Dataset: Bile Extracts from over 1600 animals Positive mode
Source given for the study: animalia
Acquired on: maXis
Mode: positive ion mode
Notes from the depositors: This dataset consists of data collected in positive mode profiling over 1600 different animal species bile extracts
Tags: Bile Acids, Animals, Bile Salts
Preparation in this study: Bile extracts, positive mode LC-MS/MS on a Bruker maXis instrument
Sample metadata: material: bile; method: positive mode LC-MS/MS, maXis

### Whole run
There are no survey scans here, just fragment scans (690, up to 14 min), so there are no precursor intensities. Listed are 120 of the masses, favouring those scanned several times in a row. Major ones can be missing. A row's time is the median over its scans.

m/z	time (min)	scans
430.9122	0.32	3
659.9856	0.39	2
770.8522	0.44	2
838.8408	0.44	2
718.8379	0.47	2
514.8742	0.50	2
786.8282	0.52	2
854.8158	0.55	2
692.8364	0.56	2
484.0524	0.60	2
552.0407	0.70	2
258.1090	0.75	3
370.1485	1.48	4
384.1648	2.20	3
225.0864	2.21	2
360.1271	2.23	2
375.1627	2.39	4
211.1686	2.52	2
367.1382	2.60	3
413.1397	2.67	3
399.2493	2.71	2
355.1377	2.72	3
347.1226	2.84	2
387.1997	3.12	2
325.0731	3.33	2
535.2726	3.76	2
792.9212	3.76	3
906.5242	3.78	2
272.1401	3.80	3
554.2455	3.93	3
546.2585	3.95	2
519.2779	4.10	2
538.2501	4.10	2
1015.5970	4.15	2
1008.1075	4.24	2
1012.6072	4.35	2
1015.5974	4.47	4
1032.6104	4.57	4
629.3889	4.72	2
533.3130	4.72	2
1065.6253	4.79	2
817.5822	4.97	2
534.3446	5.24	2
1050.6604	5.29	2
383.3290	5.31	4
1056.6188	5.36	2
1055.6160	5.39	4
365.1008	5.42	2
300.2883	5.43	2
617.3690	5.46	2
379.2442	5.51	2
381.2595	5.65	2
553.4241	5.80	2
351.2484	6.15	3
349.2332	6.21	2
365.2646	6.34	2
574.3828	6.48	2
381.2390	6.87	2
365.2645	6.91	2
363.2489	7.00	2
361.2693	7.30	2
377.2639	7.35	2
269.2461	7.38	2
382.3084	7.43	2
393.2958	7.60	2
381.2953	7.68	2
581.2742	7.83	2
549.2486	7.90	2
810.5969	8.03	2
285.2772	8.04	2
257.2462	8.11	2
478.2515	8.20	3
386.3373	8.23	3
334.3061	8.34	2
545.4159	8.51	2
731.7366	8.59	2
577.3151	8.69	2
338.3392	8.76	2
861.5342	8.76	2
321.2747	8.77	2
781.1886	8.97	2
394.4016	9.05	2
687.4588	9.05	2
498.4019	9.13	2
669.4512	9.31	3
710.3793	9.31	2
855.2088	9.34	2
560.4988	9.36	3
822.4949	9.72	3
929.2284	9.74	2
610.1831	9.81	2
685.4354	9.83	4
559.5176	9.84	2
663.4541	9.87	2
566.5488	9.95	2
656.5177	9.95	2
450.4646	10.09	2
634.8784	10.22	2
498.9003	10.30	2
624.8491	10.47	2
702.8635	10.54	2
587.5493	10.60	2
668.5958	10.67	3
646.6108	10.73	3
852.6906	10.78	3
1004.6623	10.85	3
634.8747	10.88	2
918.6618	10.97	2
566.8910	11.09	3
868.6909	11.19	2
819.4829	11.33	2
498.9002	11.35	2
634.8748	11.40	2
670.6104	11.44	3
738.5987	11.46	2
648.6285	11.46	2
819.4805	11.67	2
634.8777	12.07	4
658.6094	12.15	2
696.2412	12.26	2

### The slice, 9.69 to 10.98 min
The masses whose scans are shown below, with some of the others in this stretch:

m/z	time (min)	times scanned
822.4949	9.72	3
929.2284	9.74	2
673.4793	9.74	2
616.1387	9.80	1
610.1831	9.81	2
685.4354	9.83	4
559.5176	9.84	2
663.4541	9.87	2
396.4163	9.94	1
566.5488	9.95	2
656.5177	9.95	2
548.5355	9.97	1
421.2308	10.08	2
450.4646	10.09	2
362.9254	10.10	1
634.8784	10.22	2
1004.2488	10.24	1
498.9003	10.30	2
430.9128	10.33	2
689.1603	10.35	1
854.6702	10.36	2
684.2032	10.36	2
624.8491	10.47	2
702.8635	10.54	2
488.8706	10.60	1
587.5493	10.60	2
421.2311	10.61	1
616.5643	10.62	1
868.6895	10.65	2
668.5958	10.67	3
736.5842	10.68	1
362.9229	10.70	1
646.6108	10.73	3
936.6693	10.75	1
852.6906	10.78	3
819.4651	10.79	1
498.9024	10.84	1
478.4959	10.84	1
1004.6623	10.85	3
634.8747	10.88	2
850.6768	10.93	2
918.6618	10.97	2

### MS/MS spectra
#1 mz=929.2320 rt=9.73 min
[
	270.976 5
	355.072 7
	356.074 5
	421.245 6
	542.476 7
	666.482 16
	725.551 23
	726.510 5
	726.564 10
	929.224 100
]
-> Likely siloxane background ion. A better scan would help confirm this.

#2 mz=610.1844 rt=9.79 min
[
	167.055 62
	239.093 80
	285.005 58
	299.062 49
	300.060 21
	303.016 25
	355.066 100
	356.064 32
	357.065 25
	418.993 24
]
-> Likely siloxane background ion.

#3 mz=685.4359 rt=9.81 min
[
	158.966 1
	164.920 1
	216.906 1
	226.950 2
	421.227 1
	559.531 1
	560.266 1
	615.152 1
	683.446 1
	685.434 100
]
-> Composition C42H63NaO4P+; not identified further. Another ion of the same compound would help confirm this.

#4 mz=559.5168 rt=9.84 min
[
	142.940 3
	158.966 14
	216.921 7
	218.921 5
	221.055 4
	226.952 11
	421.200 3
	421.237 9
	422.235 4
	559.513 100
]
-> Likely inorganic or metal-containing ion. A better scan would help confirm this.

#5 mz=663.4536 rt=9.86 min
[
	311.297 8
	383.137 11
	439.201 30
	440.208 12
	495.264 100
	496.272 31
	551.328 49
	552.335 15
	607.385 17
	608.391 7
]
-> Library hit: Tris(2,4-di-tert-butylphenyl)phosphate; C42H63O4P; [M+H]+; CC(C)(C)c1ccc(OP(=O)(Oc2ccc(C(C)(C)C)cc2C(C)(C)C)Oc2ccc(C(C)(C)C)cc2C(C)(C)C)c(C(C)(C)C)c1. Belongs to Organic acids and derivatives / Organic phosphoric acids and derivatives.
Assigned peaks: 383.137: C22H24O4P+ | 439.201: C26H32O4P+ | 495.264: C30H40O4P+ (loss of C12H24) | 551.328: C34H48O4P+ (loss of C8H16)

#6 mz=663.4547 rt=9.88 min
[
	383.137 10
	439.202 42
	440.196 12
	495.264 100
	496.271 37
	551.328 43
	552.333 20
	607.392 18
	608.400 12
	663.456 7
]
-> [M+H]+ of C42H63O4P. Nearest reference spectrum Tris(2,4-di-tert-butylphenyl)phosphate, CC(C)(C)c1ccc(OP(=O)(Oc2ccc(C(C)(C)C)cc2C(C)(C)C)Oc2ccc(C(C)(C)C)cc2C(C)(C)C)c(C(C)(C)C)c1; the fit is partial, so an isomer is as likely. Class: Organic acids and derivatives > Organic phosphoric acids and derivatives.
Assigned peaks: 383.137: C22H24O4P+ | 439.202: C26H32O4P+ | 495.264: C30H40O4P+ (loss of C12H24) | 551.328: C34H48O4P+ (loss of C8H16) | 607.392: C38H56O4P+ (loss of C4H8) | 663.456: precursor

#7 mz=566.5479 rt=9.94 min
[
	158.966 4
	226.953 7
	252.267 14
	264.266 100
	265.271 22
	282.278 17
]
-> Lipid: Cer 18:1;O2/18:0 (C36H71NO3, [M+H]+).
Assigned peaks: 252.267: C17H34N+ | 264.266: C18H34N+ | 282.278: C18H36NO+

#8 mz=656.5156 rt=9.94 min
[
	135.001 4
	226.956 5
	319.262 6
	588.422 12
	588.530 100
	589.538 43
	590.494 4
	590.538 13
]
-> Likely inorganic or metal-containing ion.

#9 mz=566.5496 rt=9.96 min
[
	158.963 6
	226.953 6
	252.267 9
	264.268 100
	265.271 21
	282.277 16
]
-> [M+H]+ of Cer 18:1;O2/18:0, C36H71NO3 (rule-based lipid annotation).
Assigned peaks: 252.267: C17H34N+ | 264.268: C18H34N+ | 282.277: C18H36NO+

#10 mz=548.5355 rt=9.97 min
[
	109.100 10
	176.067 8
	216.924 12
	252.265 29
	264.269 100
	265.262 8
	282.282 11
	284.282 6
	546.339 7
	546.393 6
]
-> Cer 18:1;O2/18:0, C36H71NO3, [M+H-H2O]+; ceramide by its class-specific fragments. Double-bond positions are not determined.
Assigned peaks: 109.100: C8H13+ | 264.269: C18H34N+

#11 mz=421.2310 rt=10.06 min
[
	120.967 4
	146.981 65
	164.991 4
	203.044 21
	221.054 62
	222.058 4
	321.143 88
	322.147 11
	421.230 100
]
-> Likely formula C18H39O7P ([M+Na]+, ion C18H39NaO7P+). Class: Organic phosphoric acids and derivatives.
Assigned peaks: 120.967: C2H2O4P+ | 146.981: C2H5NaO4P+ | 164.991: C2H7NaO5P+ | 203.044: C6H13NaO4P+ | 221.054: C6H15NaO5P+ | 321.143: C12H27NaO6P+ (loss of C6H12O) | 421.230: precursor
Ranked candidates for C18H39O7P [M+Na]+: Tri(butoxyethyl)phosphate, CCCCOCCOP(=O)(OCCOCCCC)OCCOCCCC (17%) | other (83%)

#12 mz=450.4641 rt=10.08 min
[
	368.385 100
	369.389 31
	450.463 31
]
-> Likely formula C30H59NO ([M+H]+, ion C30H60NO+).
Assigned peaks: 368.385: C24H50NO+ (loss of C6H10) | 450.463: precursor
Ranked candidates for C30H59NO [M+H]+: CCCCCCCCCCCCCCCCCCCCCCCC(=O)NC1CCCCC1 (in silico) (10%) | other (90%)

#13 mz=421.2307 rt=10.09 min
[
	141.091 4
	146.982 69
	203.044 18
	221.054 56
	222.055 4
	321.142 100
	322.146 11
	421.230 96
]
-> Likely formula C18H39O7P ([M+Na]+, ion C18H39NaO7P+). Class: Organic phosphoric acids and derivatives.
Assigned peaks: 141.091: C8H13O2+ | 146.982: C2H5NaO4P+ | 203.044: C6H13NaO4P+ | 221.054: C6H15NaO5P+ | 321.142: C12H27NaO6P+ (loss of C6H12O) | 421.230: precursor
Ranked candidates for C18H39O7P [M+Na]+: Tri(butoxyethyl)phosphate, CCCCOCCOP(=O)(OCCOCCCC)OCCOCCCC (17%) | other (83%)

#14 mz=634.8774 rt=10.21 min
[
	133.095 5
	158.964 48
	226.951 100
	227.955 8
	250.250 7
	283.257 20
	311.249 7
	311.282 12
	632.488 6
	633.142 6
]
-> Likely salt cluster ion.

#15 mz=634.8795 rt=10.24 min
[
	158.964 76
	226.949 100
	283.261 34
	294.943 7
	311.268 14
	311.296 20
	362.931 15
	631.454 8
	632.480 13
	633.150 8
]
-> Likely salt cluster ion. A better scan would help confirm this.

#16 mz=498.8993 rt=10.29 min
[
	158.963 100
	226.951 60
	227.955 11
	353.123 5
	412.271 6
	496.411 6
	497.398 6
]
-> Likely salt cluster ion.

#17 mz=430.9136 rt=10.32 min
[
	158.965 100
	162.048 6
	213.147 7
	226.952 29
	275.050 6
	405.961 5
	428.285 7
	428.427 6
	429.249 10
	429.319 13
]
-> Likely salt cluster ion.

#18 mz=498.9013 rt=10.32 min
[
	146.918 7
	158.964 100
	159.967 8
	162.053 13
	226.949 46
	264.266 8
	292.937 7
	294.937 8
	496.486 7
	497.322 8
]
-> Likely salt cluster ion. A better scan would help confirm this.

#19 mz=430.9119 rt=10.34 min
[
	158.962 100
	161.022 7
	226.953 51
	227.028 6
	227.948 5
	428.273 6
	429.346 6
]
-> Likely salt cluster ion.

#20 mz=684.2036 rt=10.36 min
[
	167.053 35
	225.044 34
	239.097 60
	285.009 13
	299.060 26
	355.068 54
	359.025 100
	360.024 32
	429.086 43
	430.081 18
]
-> Likely siloxane background ion. A better scan would help confirm this.

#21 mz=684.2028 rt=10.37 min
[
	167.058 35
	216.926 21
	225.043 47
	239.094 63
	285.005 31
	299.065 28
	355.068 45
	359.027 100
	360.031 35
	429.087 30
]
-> Likely siloxane background ion.

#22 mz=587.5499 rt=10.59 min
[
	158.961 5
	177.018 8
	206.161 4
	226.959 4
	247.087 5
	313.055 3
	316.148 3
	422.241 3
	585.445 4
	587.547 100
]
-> Likely inorganic or metal-containing ion. A better scan would help confirm this.

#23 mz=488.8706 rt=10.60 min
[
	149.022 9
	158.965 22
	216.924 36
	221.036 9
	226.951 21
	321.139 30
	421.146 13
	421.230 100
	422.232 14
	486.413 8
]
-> Likely inorganic or metal-containing ion. A better scan would help confirm this.

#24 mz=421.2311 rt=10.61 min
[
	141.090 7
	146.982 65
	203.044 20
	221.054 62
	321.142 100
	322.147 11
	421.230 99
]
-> Composition C18H39NaO7P+; not identified further. Class: Organic phosphoric acids and derivatives.
Assigned peaks: 141.090: C8H13O2+ | 146.982: C2H5NaO4P+ | 203.044: C6H13NaO4P+ | 221.054: C6H15NaO5P+ | 321.142: C12H27NaO6P+ (loss of C6H12O) | 421.230: precursor

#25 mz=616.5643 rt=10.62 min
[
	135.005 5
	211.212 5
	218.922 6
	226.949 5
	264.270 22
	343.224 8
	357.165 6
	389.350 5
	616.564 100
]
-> Likely the lipid Cer 40:4;O2 (C40H73NO3, [M+H]+).

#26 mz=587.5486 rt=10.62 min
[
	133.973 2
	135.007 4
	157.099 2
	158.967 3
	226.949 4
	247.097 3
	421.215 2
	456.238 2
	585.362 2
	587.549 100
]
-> Likely inorganic or metal-containing ion. A better scan would help confirm this.

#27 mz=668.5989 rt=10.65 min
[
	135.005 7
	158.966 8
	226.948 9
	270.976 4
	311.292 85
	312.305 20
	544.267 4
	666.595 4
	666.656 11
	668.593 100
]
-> Ion formula probably C44H78NO3+. A better scan would help confirm this.
Assigned peaks: 311.292: C20H39O2+ | 668.593: precursor

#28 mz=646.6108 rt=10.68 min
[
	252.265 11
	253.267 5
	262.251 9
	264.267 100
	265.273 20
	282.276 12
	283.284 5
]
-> Level 3: Cer 18:1;O2/24:2 | C42H79NO3 | [M+H]+. Double-bond positions are not determined.
Assigned peaks: 262.251: C18H32N+ | 264.267: C18H34N+ | 282.276: C18H36NO+

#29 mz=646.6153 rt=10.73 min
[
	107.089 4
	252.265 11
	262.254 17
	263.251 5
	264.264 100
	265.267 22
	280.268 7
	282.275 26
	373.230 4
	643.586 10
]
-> Composition C42H80NO3+; not identified further. A better scan would help confirm this. Some main peaks are unassigned, so the spectrum may be mixed.

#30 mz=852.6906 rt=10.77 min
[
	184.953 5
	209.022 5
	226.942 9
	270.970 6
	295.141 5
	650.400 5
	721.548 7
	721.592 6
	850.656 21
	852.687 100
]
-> Ion formula probably C47H96N3NaO6P+. Another ion of the same compound would help confirm this.

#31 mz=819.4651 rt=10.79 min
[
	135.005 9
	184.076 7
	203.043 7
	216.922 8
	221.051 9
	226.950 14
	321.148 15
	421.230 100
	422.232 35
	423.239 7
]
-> Composition C36H78NaO14P2+; not identified further. Class: Organic phosphoric acids and derivatives.
Assigned peaks: 226.950: C4H5O7P2+

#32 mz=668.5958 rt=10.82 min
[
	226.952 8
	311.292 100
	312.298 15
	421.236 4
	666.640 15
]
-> Elutes with scan 28, and together they fit one molecule, C42H79NO3, as [M+H]+ there and [M+Na]+ here. Going by this scan only: Ion formula probably C44H78NO3+. A better scan would help confirm this.
Assigned peaks: 311.292: C20H39O2+

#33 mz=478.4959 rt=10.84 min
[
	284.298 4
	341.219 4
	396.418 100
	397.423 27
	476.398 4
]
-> Ion formula probably C32H64NO+. A better scan would help confirm this.
Assigned peaks: 396.418: C26H54NO+ (loss of C6H10)

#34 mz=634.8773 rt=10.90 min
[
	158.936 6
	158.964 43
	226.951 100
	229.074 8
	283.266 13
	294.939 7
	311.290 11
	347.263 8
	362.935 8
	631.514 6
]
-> Likely salt cluster ion.

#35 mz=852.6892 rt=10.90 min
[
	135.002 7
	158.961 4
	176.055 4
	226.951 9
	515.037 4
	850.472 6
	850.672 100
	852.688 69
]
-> Ion formula probably C47H96N3NaO6P+. Another ion of the same compound would help confirm this.

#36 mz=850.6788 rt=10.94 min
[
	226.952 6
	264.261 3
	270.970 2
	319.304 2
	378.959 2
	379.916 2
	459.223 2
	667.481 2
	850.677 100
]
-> Ion formula probably C48H93NNaO9+. Another ion of the same compound would help confirm this.

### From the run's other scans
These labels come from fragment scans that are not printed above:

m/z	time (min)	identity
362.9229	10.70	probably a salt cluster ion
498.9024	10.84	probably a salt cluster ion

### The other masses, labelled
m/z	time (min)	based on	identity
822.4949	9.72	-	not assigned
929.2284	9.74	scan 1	probably a siloxane background ion
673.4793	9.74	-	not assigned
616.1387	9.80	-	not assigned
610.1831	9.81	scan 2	probably a siloxane background ion
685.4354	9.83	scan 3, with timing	probably [M+Na]+ of the molecule that gives 663.4541 (putatively Tris(2,4-di-tert-butylphenyl)phosphate), usually a lab contaminant
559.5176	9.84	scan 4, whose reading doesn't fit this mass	not assigned
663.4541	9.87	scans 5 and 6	putatively Tris(2,4-di-tert-butylphenyl)phosphate, C42H63O4P [M+H]+, usually a lab contaminant
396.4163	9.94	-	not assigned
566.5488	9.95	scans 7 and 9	Cer 18:1;O2/18:0, C36H71NO3 [M+H]+
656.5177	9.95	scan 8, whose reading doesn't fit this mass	not assigned
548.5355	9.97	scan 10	Cer 18:1;O2/18:0, C36H71NO3 [M+H-H2O]+
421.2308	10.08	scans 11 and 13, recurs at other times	probably C18H39O7P [M+Na]+ (perhaps background, or a peak's tail)
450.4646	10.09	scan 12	probably C30H59NO [M+H]+
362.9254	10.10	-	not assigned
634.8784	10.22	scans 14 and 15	probably a salt cluster ion
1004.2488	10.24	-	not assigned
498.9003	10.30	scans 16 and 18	probably a salt cluster ion
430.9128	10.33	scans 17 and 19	probably a salt cluster ion
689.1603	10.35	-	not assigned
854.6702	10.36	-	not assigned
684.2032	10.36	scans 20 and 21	probably a siloxane background ion
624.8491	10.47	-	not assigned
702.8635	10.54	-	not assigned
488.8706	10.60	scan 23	probably an inorganic or metal-containing ion
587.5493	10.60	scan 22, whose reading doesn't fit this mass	not assigned
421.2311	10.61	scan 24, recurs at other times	C18H39NaO7P+ (perhaps background, or a peak's tail)
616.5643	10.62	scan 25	likely Cer 40:4;O2, C40H73NO3 [M+H]+
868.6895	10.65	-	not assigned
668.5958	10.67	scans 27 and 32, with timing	tentatively C44H78NO3+, though it may just be [M+Na]+ of the molecule that gives 646.6108 (Cer 18:1;O2/24:2)
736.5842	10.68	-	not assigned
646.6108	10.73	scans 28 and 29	Cer 18:1;O2/24:2, C42H79NO3 [M+H]+
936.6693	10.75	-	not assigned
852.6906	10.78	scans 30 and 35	tentatively C47H96N3NaO6P+
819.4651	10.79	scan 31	C36H78NaO14P2+
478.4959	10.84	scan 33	tentatively C32H64NO+
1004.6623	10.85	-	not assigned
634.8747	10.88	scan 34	probably a salt cluster ion
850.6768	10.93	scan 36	tentatively C48H93NNaO9+
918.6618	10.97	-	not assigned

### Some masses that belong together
- At 9.87 min, 2 masses probably come from one molecule, putatively Tris(2,4-di-tert-butylphenyl)phosphate (C42H63O4P), usually a lab contaminant: 663.4541 [M+H]+ and 685.4354 [M+Na]+.